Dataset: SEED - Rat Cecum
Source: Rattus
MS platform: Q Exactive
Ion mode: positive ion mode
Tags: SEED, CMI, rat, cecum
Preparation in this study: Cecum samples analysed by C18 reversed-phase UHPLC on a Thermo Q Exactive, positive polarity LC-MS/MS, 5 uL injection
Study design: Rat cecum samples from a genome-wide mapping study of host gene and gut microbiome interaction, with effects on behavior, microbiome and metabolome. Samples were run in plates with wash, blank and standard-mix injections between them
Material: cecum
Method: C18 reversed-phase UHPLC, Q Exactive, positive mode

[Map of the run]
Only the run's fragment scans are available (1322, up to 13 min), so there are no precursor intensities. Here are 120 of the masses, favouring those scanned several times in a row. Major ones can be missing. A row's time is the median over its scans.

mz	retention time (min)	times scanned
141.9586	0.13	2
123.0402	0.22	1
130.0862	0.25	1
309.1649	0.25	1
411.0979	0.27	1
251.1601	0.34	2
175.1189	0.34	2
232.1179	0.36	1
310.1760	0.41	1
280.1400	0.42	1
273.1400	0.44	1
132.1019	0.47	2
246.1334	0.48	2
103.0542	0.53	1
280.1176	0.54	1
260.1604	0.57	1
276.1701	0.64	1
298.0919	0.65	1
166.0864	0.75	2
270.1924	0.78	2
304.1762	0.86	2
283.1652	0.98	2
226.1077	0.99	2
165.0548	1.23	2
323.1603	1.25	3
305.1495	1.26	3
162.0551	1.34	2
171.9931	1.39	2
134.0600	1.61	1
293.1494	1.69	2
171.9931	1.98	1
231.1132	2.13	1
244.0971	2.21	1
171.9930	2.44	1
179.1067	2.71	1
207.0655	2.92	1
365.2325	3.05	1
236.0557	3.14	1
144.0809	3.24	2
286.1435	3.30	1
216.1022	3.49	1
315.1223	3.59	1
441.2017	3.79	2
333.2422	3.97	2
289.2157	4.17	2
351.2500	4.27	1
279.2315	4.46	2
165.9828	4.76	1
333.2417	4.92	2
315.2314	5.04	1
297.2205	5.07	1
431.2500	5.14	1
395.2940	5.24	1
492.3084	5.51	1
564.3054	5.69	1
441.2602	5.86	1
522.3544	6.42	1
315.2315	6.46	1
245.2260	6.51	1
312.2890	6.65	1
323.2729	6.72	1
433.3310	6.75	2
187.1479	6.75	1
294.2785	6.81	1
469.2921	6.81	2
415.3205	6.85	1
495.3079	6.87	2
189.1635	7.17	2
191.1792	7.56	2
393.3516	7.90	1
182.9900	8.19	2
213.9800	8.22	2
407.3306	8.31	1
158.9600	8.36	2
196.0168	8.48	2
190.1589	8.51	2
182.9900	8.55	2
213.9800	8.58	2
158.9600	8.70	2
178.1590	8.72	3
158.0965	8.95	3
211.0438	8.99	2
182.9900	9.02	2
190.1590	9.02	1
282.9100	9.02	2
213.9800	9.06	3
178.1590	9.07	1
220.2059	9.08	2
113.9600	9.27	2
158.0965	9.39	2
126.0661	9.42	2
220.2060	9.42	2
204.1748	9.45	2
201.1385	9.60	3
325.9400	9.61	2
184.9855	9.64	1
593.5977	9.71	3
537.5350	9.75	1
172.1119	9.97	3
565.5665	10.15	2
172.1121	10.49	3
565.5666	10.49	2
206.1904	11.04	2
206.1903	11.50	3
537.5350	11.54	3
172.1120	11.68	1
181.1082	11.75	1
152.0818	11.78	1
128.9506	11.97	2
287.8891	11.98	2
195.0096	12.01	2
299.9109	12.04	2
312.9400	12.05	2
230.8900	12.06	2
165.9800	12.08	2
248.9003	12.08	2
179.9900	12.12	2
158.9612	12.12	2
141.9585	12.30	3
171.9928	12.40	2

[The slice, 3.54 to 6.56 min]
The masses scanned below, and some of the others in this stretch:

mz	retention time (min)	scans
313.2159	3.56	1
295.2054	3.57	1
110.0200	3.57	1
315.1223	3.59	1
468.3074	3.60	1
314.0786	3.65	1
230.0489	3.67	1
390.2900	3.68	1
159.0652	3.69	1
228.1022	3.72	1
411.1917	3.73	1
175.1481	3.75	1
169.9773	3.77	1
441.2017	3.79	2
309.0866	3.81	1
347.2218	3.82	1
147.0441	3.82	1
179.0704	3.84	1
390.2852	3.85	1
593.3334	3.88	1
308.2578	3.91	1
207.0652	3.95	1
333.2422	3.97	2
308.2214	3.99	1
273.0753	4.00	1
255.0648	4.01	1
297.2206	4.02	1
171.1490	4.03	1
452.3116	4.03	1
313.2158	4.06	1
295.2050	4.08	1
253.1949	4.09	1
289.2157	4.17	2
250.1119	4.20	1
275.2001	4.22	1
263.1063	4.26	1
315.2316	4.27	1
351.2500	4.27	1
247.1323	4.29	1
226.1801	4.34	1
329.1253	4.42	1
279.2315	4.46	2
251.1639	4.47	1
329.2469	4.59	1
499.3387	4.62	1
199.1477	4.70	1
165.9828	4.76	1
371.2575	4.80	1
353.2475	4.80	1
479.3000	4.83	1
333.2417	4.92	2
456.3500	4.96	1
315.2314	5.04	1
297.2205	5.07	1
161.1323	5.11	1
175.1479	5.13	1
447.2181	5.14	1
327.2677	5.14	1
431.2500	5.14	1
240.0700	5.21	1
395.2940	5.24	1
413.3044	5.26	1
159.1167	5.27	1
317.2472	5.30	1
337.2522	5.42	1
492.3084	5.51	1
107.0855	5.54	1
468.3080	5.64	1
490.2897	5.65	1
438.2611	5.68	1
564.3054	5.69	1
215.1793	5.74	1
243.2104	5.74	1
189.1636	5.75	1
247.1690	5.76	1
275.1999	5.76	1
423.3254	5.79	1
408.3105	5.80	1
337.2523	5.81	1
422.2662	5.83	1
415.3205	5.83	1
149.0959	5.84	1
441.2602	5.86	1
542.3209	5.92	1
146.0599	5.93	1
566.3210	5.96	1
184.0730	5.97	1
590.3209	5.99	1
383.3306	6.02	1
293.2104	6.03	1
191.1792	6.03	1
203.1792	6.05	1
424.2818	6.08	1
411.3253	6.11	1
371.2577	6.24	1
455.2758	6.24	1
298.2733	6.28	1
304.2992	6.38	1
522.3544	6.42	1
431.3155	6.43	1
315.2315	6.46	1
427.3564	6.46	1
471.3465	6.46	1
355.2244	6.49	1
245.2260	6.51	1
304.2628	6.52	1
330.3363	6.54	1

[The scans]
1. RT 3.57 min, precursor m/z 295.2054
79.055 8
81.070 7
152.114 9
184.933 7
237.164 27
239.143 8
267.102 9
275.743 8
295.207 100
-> Tentative composition C21H27O+.
Assigned peaks: 295.207 C21H27O+ (precursor) | 239.143 C17H19O+ (loss of C4H8) | 237.164 C18H21+ (loss of C3H6O) | 81.070 C6H9+ | 79.055 C6H7+

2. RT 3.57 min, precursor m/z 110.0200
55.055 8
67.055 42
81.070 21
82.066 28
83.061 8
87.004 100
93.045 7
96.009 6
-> Reads as inorganic or metal-containing ion. A better scan would help confirm this.

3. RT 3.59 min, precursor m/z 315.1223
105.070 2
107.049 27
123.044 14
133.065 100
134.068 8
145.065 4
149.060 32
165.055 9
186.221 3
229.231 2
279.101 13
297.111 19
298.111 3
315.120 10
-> C18H19O5+; most likely C18H18O5 as [M+H]+. No structure assigned.
Candidates for C18H18O5 [M+H]+, with the chance of each: 26% 5-Hydroxyenterolactone, O=C1OCC(Cc2cccc(O)c2)C1Cc1cc(O)cc(O)c1 | 10% 4'-Hydroxyenterolactone, O=C1OCC(Cc2ccc(O)c(O)c2)C1Cc1cccc(O)c1 | 8% 4-Hydroxyenterolactone, O=C1OCC(Cc2cccc(O)c2)C1Cc1ccc(O)c(O)c1 | 4% 6'-Hydroxyenterolactone, O=C1OCC(Cc2cc(O)ccc2O)C1Cc1cccc(O)c1 | 4% 6-Hydroxyenterolactone, O=C1OCC(Cc2cccc(O)c2)C1Cc1cc(O)ccc1O | 48% none of these
Assigned peaks: 315.120 C18H19O5+ (precursor) | 279.101 C18H15O3+ (loss of 2 H2O) | 165.055 C9H9O3+ | 149.060 C9H9O2+ | 133.065 C9H9O+ | 123.044 C7H7O2+ | 107.049 C7H7O+

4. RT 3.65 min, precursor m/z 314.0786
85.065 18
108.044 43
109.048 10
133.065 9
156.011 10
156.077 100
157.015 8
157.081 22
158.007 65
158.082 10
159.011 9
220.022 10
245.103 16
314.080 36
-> Fragments with one fitting formula: 108.044 C6H6NO+, 85.065 C5H9O+. Formula: undetermined. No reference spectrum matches.

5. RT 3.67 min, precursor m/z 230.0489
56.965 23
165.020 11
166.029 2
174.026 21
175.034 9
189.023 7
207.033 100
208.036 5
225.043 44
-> Reads as siloxane background ion.

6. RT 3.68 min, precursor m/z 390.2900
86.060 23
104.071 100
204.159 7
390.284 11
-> Fragments with one fitting formula: 104.071 C4H10NO2+, 86.060 C4H8NO+. Formula: undetermined. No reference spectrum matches.

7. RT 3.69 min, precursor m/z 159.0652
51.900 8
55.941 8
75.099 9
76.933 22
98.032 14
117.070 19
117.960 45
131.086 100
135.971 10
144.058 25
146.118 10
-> Tentative composition C7H11O4+. A better scan would help confirm this.

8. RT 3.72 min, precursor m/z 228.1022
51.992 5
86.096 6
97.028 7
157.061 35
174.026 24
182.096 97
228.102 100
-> C14H14NO2+; most likely C14H13NO2 as [M+H]+. No structure assigned. A better scan would help confirm this.
Assigned peaks: 228.102 C14H14NO2+ (precursor) | 182.096 C13H12N+ (loss of CH2O2) | 97.028 C5H5O2+

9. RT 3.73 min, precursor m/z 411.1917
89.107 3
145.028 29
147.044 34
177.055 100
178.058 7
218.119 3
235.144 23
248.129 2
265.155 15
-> Likely COc1cc(C=CC(=O)NCCCCNC(=O)C=Cc2ccc(O)cc2)ccc1O (C23H26N2O5, [M+H]+).
Candidates for C23H26N2O5 [M+H]+, with the chance of each: 72% COc1cc(C=CC(=O)NCCCCNC(=O)C=Cc2ccc(O)cc2)ccc1O | 4% Coumaroyl feruloylputrescine, COc1cc(C=CC(=O)N(CCCCN)C(=O)C=Cc2ccc(O)cc2)ccc1O | 24% none of these
Assigned peaks: 265.155 C14H21N2O3+ | 235.144 C13H19N2O2+ (*NCCCCNC(=O)C=Cc1ccc(O)cc1) | 177.055 C10H9O3+ feruloyl acylium | 147.044 C9H7O2+ coumaroyl acylium | 145.028 C9H5O2+

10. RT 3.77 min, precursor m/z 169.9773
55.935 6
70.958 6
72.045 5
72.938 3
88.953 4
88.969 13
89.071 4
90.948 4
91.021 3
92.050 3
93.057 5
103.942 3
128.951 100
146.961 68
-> Reads as inorganic or metal-containing ion.

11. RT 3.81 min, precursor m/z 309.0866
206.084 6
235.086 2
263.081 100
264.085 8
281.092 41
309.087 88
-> Likely Flazin, O=C(O)c1cc2c([nH]c3ccccc32)c(-c2ccc(CO)o2)n1 (C17H12N2O4, [M+H]+).
Candidates for C17H12N2O4 [M+H]+, with the chance of each: 76% Flazin, O=C(O)c1cc2c([nH]c3ccccc32)c(-c2ccc(CO)o2)n1 | 24% none of these
Assigned peaks: 309.087 C17H13N2O4+ (precursor) | 281.092 C16H13N2O3+ (loss of CO) | 263.081 C16H11N2O2+ (loss of CH2O2)

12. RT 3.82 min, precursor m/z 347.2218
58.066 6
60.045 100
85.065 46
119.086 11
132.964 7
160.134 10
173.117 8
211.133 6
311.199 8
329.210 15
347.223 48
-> Composition C21H31O4+; not identified further. A better scan would help confirm this.

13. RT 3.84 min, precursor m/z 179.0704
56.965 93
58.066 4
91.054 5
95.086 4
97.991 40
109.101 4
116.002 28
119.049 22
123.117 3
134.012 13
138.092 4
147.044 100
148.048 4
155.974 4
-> Likely Methyl 4-hydroxycinnamate, COC(=O)C=Cc1ccc(O)cc1 (C10H10O3, [M+H]+). Much of the strong signal is not assigned to this ion.

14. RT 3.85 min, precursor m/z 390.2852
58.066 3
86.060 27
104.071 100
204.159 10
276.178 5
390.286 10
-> Formula candidates: C20H40NO6+, score 0.87. Under C20H40NO6+: assigned product ions: 204.159 C10H22NO3+, 104.071 C4H10NO2+, 86.060 C4H8NO+. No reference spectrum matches.

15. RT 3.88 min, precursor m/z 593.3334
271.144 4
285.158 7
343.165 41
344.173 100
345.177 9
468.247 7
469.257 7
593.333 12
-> C33H45N4O6+; most likely C33H44N4O6 as [M+H]+. No structure assigned. Class: Tetrapyrroles and derivatives.
Candidates for C33H44N4O6 [M+H]+, with the chance of each: 16% CCC1=C(C)C(Cc2[nH]c(C=C3N=C(CC4NC(=O)C(C)C4CC)C(C)=C3CCC(=O)O)c(CCC(=O)O)c2C)NC1=O (in silico) | 84% none of these
Assigned peaks: 593.333 C33H45N4O6+ (precursor) | 344.173 C19H24N2O4+• | 343.165 C19H23N2O4+ | 271.144 C16H19N2O2+

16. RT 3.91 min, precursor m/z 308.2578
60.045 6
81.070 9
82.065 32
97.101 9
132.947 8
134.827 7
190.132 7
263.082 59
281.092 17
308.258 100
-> Tentative composition C19H34NO2+. Another ion of the same compound would help confirm this.

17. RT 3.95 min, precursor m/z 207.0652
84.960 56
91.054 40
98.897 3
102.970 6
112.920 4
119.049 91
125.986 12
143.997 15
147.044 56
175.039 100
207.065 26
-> Tentatively Sinapic acid, COc1cc(C=CC(=O)O)cc(OC)c1O (C11H12O5, [M+H-H2O]+).
Candidates for C11H12O5 [M+H-H2O]+, with the chance of each: 64% Sinapic acid, COc1cc(C=CC(=O)O)cc(OC)c1O | 36% none of these
Assigned peaks: 207.065 C11H11O4+ (precursor) | 175.039 C10H7O3+ (loss of CH4O) | 147.044 C9H7O2+ (loss of C2H4O2) | 119.049 C8H7O+ (loss of C3H4O3) | 91.054 C7H7+

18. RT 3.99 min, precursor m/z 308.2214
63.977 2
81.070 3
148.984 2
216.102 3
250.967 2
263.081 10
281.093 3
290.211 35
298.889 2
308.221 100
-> Composition C18H30NO3+; not identified further. A better scan would help confirm this.
Candidates for C18H29NO3 [M+H]+, with the chance of each: 15% O=C(O)CC1(CN2CC3(CCCCC3)CC2=O)CCCCC1 | 85% none of these
Assigned peaks: 308.221 C18H30NO3+ (precursor) | 290.211 C18H28NO2+ (loss of H2O) | 81.070 C6H9+

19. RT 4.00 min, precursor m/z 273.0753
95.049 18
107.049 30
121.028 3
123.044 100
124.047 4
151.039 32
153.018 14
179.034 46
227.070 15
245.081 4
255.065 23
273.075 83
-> [M+H]+ of C15H12O5; a weak lead is BIDD:ER0071, O=C1c2c(O)cc(O)cc2OCC1c1ccc(O)cc1 or something close to it.
Candidates for C15H12O5 [M+H]+, with the chance of each: 42% BIDD:ER0071, O=C1c2c(O)cc(O)cc2OCC1c1ccc(O)cc1 | 18% 6-Hydroxydihydrodaidzein, O=C1c2cc(O)c(O)cc2OCC1c1ccc(O)cc1 | 5% 8-Hydroxydihydrodaidzein, O=C1c2ccc(O)c(O)c2OCC1c1ccc(O)cc1 | 4% 7,8-dihydroxy-3-(4-hydroxyphenyl)-3,4-dihydrochromen-2-one, O=C1Oc2c(ccc(O)c2O)CC1c1ccc(O)cc1 | 31% none of these
Assigned peaks: 273.075 C15H13O5+ (precursor) | 255.065 C15H11O4+ (loss of H2O) | 227.070 C14H11O3+ (loss of CH2O2) | 179.034 C9H7O4+ (loss of C6H6O) | 153.018 C7H5O4+ | 151.039 C8H7O3+ | 123.044 C7H7O2+ | 107.049 C7H7O+ | 95.049 C6H7O+

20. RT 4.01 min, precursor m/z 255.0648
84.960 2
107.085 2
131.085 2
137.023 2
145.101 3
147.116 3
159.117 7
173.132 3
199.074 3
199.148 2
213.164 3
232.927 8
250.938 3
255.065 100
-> Tentative composition C15H11O4+. A better scan would help confirm this.

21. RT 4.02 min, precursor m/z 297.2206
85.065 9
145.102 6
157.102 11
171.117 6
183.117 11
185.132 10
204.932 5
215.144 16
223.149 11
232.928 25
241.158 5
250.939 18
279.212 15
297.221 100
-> Composition C21H29O+; not identified further. A better scan would help confirm this.
Candidates, with the chance of each: 21% Alfaxalone, CC(=O)C1CCC2C3CCC4CC(O)CCC4(C)C3C(=O)CC12C as [M+H-2H2O]+ | 14% CC(O)C1CCC2C3=CC=C4CC(O)CC(O)C4(C)C3CCC21C as [M+H-2H2O]+ | 7% CC(O)C1=CCC2C3CC=C4C(O)C(O)CCC4(C)C3CCC12C as [M+H-2H2O]+ | 6% 16-Dehydropregnenolone, CC(=O)C1=CCC2C3CC=C4CC(O)CCC4(C)C3CCC12C as [M+H-H2O]+ | 5% CC(=O)C1CCC2C3=CC=C4C=CCCC4(C)C3CCC12C as [M+H]+ | 47% none of these
Assigned peaks: 297.221 C21H29O+ (precursor) | 279.212 C21H27+ (loss of H2O) | 241.158 C17H21O+ (loss of C4H8) | 185.132 C14H17+ | 183.117 C14H15+ | 171.117 C13H15+ | 157.102 C12H13+ | 145.102 C11H13+ | 85.065 C5H9O+

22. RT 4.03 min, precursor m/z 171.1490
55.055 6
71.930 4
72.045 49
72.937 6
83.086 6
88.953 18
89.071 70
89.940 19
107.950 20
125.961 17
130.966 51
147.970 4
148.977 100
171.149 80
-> Tentative composition C9H19N2O+.

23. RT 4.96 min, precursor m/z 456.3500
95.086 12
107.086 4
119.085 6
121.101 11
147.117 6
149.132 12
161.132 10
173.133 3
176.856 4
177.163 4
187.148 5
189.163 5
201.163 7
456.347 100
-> Fragments with one fitting formula: 173.133 C13H17+, 161.132 C12H17+, 149.132 C11H17+, 147.117 C11H15+, 119.085 C9H11+, 107.086 C8H11+, 95.086 C7H11+. Formula: undetermined. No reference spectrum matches.

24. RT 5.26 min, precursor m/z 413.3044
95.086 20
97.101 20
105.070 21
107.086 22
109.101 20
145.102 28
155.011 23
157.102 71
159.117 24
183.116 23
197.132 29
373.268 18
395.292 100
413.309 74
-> Composition C27H41O3+; not identified further.
Assigned peaks: 413.309 C27H41O3+ (precursor) | 197.132 C15H17+ | 183.116 C14H15+ | 159.117 C12H15+ | 157.102 C12H13+ | 145.102 C11H13+ | 109.101 C8H13+ | 107.086 C8H11+ | 105.070 C8H9+ | 97.101 C7H13+ | 95.086 C7H11+

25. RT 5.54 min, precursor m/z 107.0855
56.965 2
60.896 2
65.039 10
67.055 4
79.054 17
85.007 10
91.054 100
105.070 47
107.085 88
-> Composition C8H11+; not identified further.
Assigned peaks: 107.085 C8H11+ (precursor) | 91.054 C7H7+ (loss of CH4) | 79.054 C6H7+ (loss of C2H4) | 67.055 C5H7+ (loss of C3H4) | 65.039 C5H5+ (loss of C3H6)

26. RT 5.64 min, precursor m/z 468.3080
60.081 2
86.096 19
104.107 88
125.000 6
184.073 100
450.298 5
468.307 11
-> Lipid: LPC 14:0 (C22H46NO7P, [M+H]+). Branching and the place of the chain on the backbone are not determined.
Assigned peaks: 468.307 C22H47NO7P+ (precursor) | 450.298 C22H45NO6P+ (loss of H2O) | 184.073 C5H15NO4P+ | 125.000 C2H6O4P+ | 104.107 C5H14NO+ | 86.096 C5H12N+

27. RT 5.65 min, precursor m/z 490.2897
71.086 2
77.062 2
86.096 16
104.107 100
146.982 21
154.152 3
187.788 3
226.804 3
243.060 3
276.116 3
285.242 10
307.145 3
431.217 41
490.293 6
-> Elutes with scan 26, and together they fit one molecule, C22H46NO7P, as [M+H]+ there and [M+Na]+ here. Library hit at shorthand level: LPC 14:0 | C22H46NO7P | [M+Na]+. The spectrum gives chain length, not branching or attachment site.
Assigned peaks: 490.293 C22H46NNaO7P+ (precursor) | 431.217 C19H37NaO7P+ (loss of C3H9N) | 285.242 C17H33O3+ | 146.982 C2H5NaO4P+ | 104.107 C5H14NO+ | 86.096 C5H12N+

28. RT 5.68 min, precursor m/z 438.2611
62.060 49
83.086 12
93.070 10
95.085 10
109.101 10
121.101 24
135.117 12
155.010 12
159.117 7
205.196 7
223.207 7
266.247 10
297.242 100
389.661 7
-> lysophosphatidylethanolamine; LPE 15:1; C20H40NO7P; [M+H]+. Double-bond position and branching are not determined.
Assigned peaks: 297.242 C18H33O3+ | 159.117 C12H15+ | 155.010 C3H8O5P+ | 135.117 C10H15+ | 121.101 C9H13+ | 109.101 C8H13+ | 95.085 C7H11+ | 93.070 C7H9+ | 83.086 C6H11+ | 62.060 C2H8NO+

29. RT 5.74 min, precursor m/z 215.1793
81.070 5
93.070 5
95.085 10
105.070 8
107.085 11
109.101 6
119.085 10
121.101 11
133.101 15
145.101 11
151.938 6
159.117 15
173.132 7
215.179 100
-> Composition C16H23+; not identified further.
Assigned peaks: 215.179 C16H23+ (precursor) | 173.132 C13H17+ (loss of C3H6) | 159.117 C12H15+ (loss of C4H8) | 145.101 C11H13+ (loss of C5H10) | 133.101 C10H13+ (loss of C6H10) | 121.101 C9H13+ (loss of C7H10) | 119.085 C9H11+ (loss of C7H12) | 109.101 C8H13+ | 107.085 C8H11+ | 105.070 C8H9+ | 95.085 C7H11+ | 93.070 C7H9+ | 81.070 C6H9+

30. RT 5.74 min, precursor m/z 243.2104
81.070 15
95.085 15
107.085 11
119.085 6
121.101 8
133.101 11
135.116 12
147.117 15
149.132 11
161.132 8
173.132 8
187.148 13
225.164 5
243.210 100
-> Composition C18H27+; not identified further.
Assigned peaks: 243.210 C18H27+ (precursor) | 187.148 C14H19+ (loss of C4H8) | 173.132 C13H17+ (loss of C5H10) | 161.132 C12H17+ (loss of C6H10) | 149.132 C11H17+ (loss of C7H10) | 147.117 C11H15+ (loss of C7H12) | 135.116 C10H15+ | 133.101 C10H13+ | 121.101 C9H13+ | 119.085 C9H11+ | 107.085 C8H11+ | 95.085 C7H11+ | 81.070 C6H9+

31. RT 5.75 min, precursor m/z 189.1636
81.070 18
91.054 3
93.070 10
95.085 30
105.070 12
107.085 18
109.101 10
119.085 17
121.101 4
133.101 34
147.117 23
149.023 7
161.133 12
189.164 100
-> Composition C14H21+; not identified further.
Assigned peaks: 189.164 C14H21+ (precursor) | 161.133 C12H17+ (loss of C2H4) | 147.117 C11H15+ (loss of C3H6) | 133.101 C10H13+ (loss of C4H8) | 121.101 C9H13+ (loss of C5H8) | 119.085 C9H11+ (loss of C5H10) | 109.101 C8H13+ (loss of C6H8) | 107.085 C8H11+ (loss of C6H10) | 105.070 C8H9+ (loss of C6H12) | 95.085 C7H11+ (loss of C7H10) | 93.070 C7H9+ (loss of C7H12) | 91.054 C7H7+ (loss of C7H14) | 81.070 C6H9+

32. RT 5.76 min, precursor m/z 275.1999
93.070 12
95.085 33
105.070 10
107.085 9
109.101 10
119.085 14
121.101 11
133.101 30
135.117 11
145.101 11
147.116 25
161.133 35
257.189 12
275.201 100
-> Composition C18H27O2+; not identified further.
Assigned peaks: 275.201 C18H27O2+ (precursor) | 161.133 C12H17+ | 147.116 C11H15+ | 145.101 C11H13+ | 135.117 C10H15+ | 133.101 C10H13+ | 121.101 C9H13+ | 119.085 C9H11+ | 109.101 C8H13+ | 107.085 C8H11+ | 105.070 C8H9+ | 95.085 C7H11+ | 93.070 C7H9+

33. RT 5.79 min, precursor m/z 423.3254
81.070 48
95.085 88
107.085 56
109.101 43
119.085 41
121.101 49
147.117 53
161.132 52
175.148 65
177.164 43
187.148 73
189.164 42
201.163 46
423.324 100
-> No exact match. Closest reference: Ursolic acid, CC1CCC2(C(=O)O)CCC3(C)C(=CCC4C5(C)CCC(O)C(C)(C)C5CCC43C)C2C1C ([M+H-H2O]+ 439.3571), shifted by -16.0313 (-CH4). That gives C29H43O2+. The formula is firmer than the structure.
Assigned peaks: 423.324 C29H43O2+ (precursor) | 201.163 C15H21+ | 189.164 C14H21+ | 187.148 C14H19+ | 177.164 C13H21+ | 175.148 C13H19+ | 161.132 C12H17+ | 147.117 C11H15+ | 121.101 C9H13+ | 119.085 C9H11+ | 109.101 C8H13+ | 107.085 C8H11+ | 95.085 C7H11+ | 81.070 C6H9+

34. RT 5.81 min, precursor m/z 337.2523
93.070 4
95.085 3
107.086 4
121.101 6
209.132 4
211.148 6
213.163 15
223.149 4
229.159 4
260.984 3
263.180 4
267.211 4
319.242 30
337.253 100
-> Tentative composition C24H33O+.
Assigned peaks: 337.253 C24H33O+ (precursor) | 319.242 C24H31+ (loss of H2O) | 267.211 C20H27+ (loss of C4H6O) | 263.180 C20H23+ (loss of C4H10O) | 229.159 C16H21O+ | 213.163 C16H21+ | 211.148 C16H19+ | 209.132 C16H17+ | 121.101 C9H13+ | 107.086 C8H11+ | 95.085 C7H11+ | 93.070 C7H9+

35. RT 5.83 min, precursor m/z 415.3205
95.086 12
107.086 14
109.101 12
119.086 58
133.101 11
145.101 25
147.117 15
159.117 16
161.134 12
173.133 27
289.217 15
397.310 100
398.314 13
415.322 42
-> Composition C27H43O3+; not identified further.
Assigned peaks: 415.322 C27H43O3+ (precursor) | 397.310 C27H41O2+ (loss of H2O) | 289.217 C19H29O2+ | 173.133 C13H17+ | 159.117 C12H15+ | 147.117 C11H15+ | 145.101 C11H13+ | 133.101 C10H13+ | 119.086 C9H11+ | 109.101 C8H13+ | 107.086 C8H11+ | 95.086 C7H11+

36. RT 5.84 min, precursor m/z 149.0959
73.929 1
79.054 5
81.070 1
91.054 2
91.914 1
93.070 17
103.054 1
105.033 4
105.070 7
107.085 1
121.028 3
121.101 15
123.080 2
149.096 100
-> Composition C10H13O+; not identified further.
Assigned peaks: 149.096 C10H13O+ (precursor) | 123.080 C8H11O+ (loss of C2H2) | 121.101 C9H13+ (loss of CO) | 107.085 C8H11+ (loss of C2H2O) | 105.070 C8H9+ (loss of C2H4O) | 105.033 C7H5O+ (loss of C3H8) | 103.054 C8H7+ (loss of C2H6O) | 93.070 C7H9+ (loss of C3H4O) | 91.054 C7H7+ (loss of C3H6O) | 81.070 C6H9+ (loss of C4H4O) | 79.054 C6H7+ (loss of C4H6O)

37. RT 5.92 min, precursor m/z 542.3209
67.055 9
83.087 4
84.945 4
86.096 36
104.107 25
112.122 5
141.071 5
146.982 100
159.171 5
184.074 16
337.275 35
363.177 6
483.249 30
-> C26H50NNaO7P+; most likely C26H50NO7P as [M+Na]+. No structure assigned.
Assigned peaks: 483.249 C23H41NaO7P+ (loss of C3H9N) | 146.982 C2H5NaO4P+ | 104.107 C5H14NO+ | 86.096 C5H12N+ | 67.055 C5H7+

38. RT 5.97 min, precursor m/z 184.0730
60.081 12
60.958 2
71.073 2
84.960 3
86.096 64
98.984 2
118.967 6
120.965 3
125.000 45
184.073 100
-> Composition C5H15NO4P+; not identified further.
Assigned peaks: 184.073 C5H15NO4P+ (precursor) | 125.000 C2H6O4P+ (loss of C3H9N) | 86.096 C5H12N+ (loss of H3PO4) | 60.081 C3H10N+

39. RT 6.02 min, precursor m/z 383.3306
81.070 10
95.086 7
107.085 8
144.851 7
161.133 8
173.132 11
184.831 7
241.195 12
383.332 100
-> Composition C27H43O+; not identified further.
Candidates, with the chance of each: 17% 3,5-cholestadien-7-one, CC(C)CCCC(C)C1CCC2C3C(=O)C=C4C=CCCC4(C)C3CCC12C as [M+H]+ | 4% 7alpha,12alpha-dihydroxy-5beta-cholestan-3-one, CC(C)CCCC(C)C1CCC2C3C(O)CC4CC(=O)CCC4(C)C3CC(O)C12C as [M+H-2H2O]+ | 4% C=C1CCC(O)CC1=CC=C1CCCC2(C)C(CC=CC(C)C(C)C)CCC12 as [M+H]+ | 75% none of these
Assigned peaks: 383.332 C27H43O+ (precursor) | 241.195 C18H25+ | 173.132 C13H17+ | 161.133 C12H17+ | 107.085 C8H11+ | 95.086 C7H11+ | 81.070 C6H9+

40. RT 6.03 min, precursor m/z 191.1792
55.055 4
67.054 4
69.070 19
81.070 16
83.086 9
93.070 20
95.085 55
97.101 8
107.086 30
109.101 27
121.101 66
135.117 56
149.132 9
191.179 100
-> Composition C14H23+; not identified further.
Assigned peaks: 191.179 C14H23+ (precursor) | 149.132 C11H17+ (loss of C3H6) | 135.117 C10H15+ (loss of C4H8) | 121.101 C9H13+ (loss of C5H10) | 109.101 C8H13+ (loss of C6H10) | 107.086 C8H11+ (loss of C6H12) | 97.101 C7H13+ (loss of C7H10) | 95.085 C7H11+ (loss of C7H12) | 93.070 C7H9+ (loss of C7H14) | 83.086 C6H11+ | 81.070 C6H9+ | 69.070 C5H9+ | 67.054 C5H7+ | 55.055 C4H7+

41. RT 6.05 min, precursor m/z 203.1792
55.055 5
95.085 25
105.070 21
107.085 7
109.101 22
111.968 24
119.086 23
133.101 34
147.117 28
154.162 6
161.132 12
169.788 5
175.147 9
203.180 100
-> Composition C15H23+; not identified further.
Assigned peaks: 203.180 C15H23+ (precursor) | 175.147 C13H19+ (loss of C2H4) | 161.132 C12H17+ (loss of C3H6) | 147.117 C11H15+ (loss of C4H8) | 133.101 C10H13+ (loss of C5H10) | 119.086 C9H11+ (loss of C6H12) | 109.101 C8H13+ (loss of C7H10) | 107.085 C8H11+ (loss of C7H12) | 105.070 C8H9+ (loss of C7H14) | 95.085 C7H11+ | 55.055 C4H7+

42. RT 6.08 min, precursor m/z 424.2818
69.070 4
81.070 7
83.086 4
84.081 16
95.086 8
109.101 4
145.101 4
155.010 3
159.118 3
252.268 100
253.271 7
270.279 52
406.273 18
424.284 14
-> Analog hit: LPE O-16:1 | [M+H]+ | delta -14.0157 | -CH2. Likely C20H42NO6P, observed as [M+H]+. Suggests one CH2 fewer (demethylated form or lower homolog). The formula is firmer than the structure.
Assigned peaks: 424.284 C20H43NO6P+ (precursor) | 270.279 C17H36NO+ | 252.268 C17H34N+ | 155.010 C3H8O5P+ | 95.086 C7H11+ | 84.081 C5H10N+ | 83.086 C6H11+ | 81.070 C6H9+ | 69.070 C5H9+

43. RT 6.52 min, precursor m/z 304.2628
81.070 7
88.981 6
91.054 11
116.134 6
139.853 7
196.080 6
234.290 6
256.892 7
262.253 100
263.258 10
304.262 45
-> Tentative composition C20H34NO+. A better scan would help confirm this.
Candidates for C20H33NO [M+H]+, with the chance of each: 24% N-methyl-N-(11-phenylundecyl)acetamide, CC(=O)N(C)CCCCCCCCCCCc1ccccc1 | 12% N-(12-phenyldodecyl)acetamide, CC(=O)NCCCCCCCCCCCCc1ccccc1 | 64% none of these
Assigned peaks: 304.262 C20H34NO+ (precursor) | 262.253 C18H32N+ (loss of C2H2O) | 91.054 C7H7+ | 81.070 C6H9+

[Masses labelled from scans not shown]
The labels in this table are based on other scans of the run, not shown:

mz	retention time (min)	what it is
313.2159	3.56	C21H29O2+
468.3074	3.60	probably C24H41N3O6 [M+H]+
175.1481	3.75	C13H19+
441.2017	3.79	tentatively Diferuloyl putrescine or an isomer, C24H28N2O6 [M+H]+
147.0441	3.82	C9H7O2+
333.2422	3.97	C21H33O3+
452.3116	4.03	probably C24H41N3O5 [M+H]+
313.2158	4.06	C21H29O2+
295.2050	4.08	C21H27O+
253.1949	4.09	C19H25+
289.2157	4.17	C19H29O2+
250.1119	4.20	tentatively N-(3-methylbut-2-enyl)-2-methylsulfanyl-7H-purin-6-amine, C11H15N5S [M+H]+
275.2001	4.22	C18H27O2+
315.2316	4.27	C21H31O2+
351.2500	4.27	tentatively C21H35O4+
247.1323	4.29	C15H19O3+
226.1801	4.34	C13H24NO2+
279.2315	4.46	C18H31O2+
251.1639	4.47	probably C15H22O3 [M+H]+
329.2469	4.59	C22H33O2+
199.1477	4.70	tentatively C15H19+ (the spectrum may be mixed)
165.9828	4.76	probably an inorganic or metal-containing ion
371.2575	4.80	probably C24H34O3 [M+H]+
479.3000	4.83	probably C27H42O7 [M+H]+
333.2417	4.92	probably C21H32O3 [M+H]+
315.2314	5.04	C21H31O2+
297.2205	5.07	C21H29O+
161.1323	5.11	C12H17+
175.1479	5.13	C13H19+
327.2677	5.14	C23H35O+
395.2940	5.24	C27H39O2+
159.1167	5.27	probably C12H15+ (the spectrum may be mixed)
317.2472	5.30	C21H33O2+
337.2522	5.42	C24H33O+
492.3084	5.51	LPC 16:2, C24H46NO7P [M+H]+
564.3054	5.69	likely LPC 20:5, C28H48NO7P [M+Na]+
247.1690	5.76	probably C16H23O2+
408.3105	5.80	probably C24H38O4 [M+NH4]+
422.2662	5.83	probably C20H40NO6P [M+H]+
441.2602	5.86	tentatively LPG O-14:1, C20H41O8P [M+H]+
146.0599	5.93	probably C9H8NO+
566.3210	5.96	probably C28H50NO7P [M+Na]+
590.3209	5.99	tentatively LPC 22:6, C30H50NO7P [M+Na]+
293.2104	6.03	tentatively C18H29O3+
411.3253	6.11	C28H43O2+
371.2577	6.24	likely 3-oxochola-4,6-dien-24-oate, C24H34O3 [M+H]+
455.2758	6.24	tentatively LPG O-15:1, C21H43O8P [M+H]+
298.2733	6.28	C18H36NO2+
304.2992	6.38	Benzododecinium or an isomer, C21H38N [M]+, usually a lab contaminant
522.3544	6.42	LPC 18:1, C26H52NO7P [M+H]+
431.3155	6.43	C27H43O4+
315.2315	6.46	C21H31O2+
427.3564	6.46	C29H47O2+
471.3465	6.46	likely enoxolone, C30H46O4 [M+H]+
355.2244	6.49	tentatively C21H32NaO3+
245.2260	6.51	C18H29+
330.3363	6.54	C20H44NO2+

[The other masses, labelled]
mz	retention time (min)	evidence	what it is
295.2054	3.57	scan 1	tentatively C21H27O+
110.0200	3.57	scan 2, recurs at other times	probably an inorganic or metal-containing ion (perhaps background, or a peak's tail)
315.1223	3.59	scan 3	probably C18H18O5 [M+H]+
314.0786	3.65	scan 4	unknown
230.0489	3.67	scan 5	probably a siloxane background ion
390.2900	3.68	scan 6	unknown
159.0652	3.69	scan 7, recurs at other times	tentatively C7H11O4+ (perhaps background, or a peak's tail)
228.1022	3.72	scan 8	probably C14H13NO2 [M+H]+
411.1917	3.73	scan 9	likely COc1cc(C=CC(=O)NCCCCNC(=O)C=Cc2ccc(O)cc2)ccc1O, C23H26N2O5 [M+H]+
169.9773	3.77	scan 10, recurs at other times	probably an inorganic or metal-containing ion (perhaps background, or a peak's tail)
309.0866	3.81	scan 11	likely Flazin, C17H12N2O4 [M+H]+
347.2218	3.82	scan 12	probably C21H31O4+
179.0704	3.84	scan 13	likely Methyl 4-hydroxycinnamate, C10H10O3 [M+H]+ (the spectrum may be mixed)
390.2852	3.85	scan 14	unknown
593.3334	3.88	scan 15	probably C33H44N4O6 [M+H]+
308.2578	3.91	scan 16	tentatively C19H34NO2+
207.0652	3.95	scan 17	tentatively Sinapic acid, C11H12O5 [M+H-H2O]+
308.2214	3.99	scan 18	probably C18H30NO3+
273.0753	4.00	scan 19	tentatively BIDD:ER0071 or an isomer, C15H12O5 [M+H]+
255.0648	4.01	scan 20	tentatively C15H11O4+
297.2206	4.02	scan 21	probably C21H29O+
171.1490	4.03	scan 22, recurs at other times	tentatively C9H19N2O+ (perhaps background, or a peak's tail)
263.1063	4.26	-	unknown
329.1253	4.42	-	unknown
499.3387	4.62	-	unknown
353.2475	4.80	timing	probably [M+H-H2O]+ of the molecule that gives 371.2575 (C24H34O3)
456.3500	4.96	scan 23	unknown
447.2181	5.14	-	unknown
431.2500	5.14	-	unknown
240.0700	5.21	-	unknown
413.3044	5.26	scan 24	C27H41O3+
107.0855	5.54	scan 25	C8H11+
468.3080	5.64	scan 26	LPC 14:0, C22H46NO7P [M+H]+
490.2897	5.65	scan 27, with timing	probably [M+Na]+ of the molecule that gives 468.3080 (LPC 14:0)
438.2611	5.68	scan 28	LPE 15:1, C20H40NO7P [M+H]+
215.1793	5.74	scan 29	C16H23+
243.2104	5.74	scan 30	C18H27+
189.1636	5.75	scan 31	C14H21+
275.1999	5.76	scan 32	C18H27O2+
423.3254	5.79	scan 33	C29H43O2+
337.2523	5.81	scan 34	tentatively C24H33O+
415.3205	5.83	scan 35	C27H43O3+
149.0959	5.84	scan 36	C10H13O+
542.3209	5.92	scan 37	probably C26H50NO7P [M+Na]+
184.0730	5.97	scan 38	C5H15NO4P+
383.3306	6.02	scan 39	C27H43O+
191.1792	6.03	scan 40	C14H23+
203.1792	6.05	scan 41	C15H23+
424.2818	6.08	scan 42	probably C20H42NO6P [M+H]+
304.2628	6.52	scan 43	tentatively C20H34NO+

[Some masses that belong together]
- At 4.80 min, 2 masses probably come from one molecule, C24H34O3: 371.2575 [M+H]+ and 353.2475 [M+H-H2O]+.
- At 5.64 min, 2 masses probably come from one molecule, LPC 14:0 (C22H46NO7P): 468.3080 [M+H]+ and 490.2897 [M+Na]+.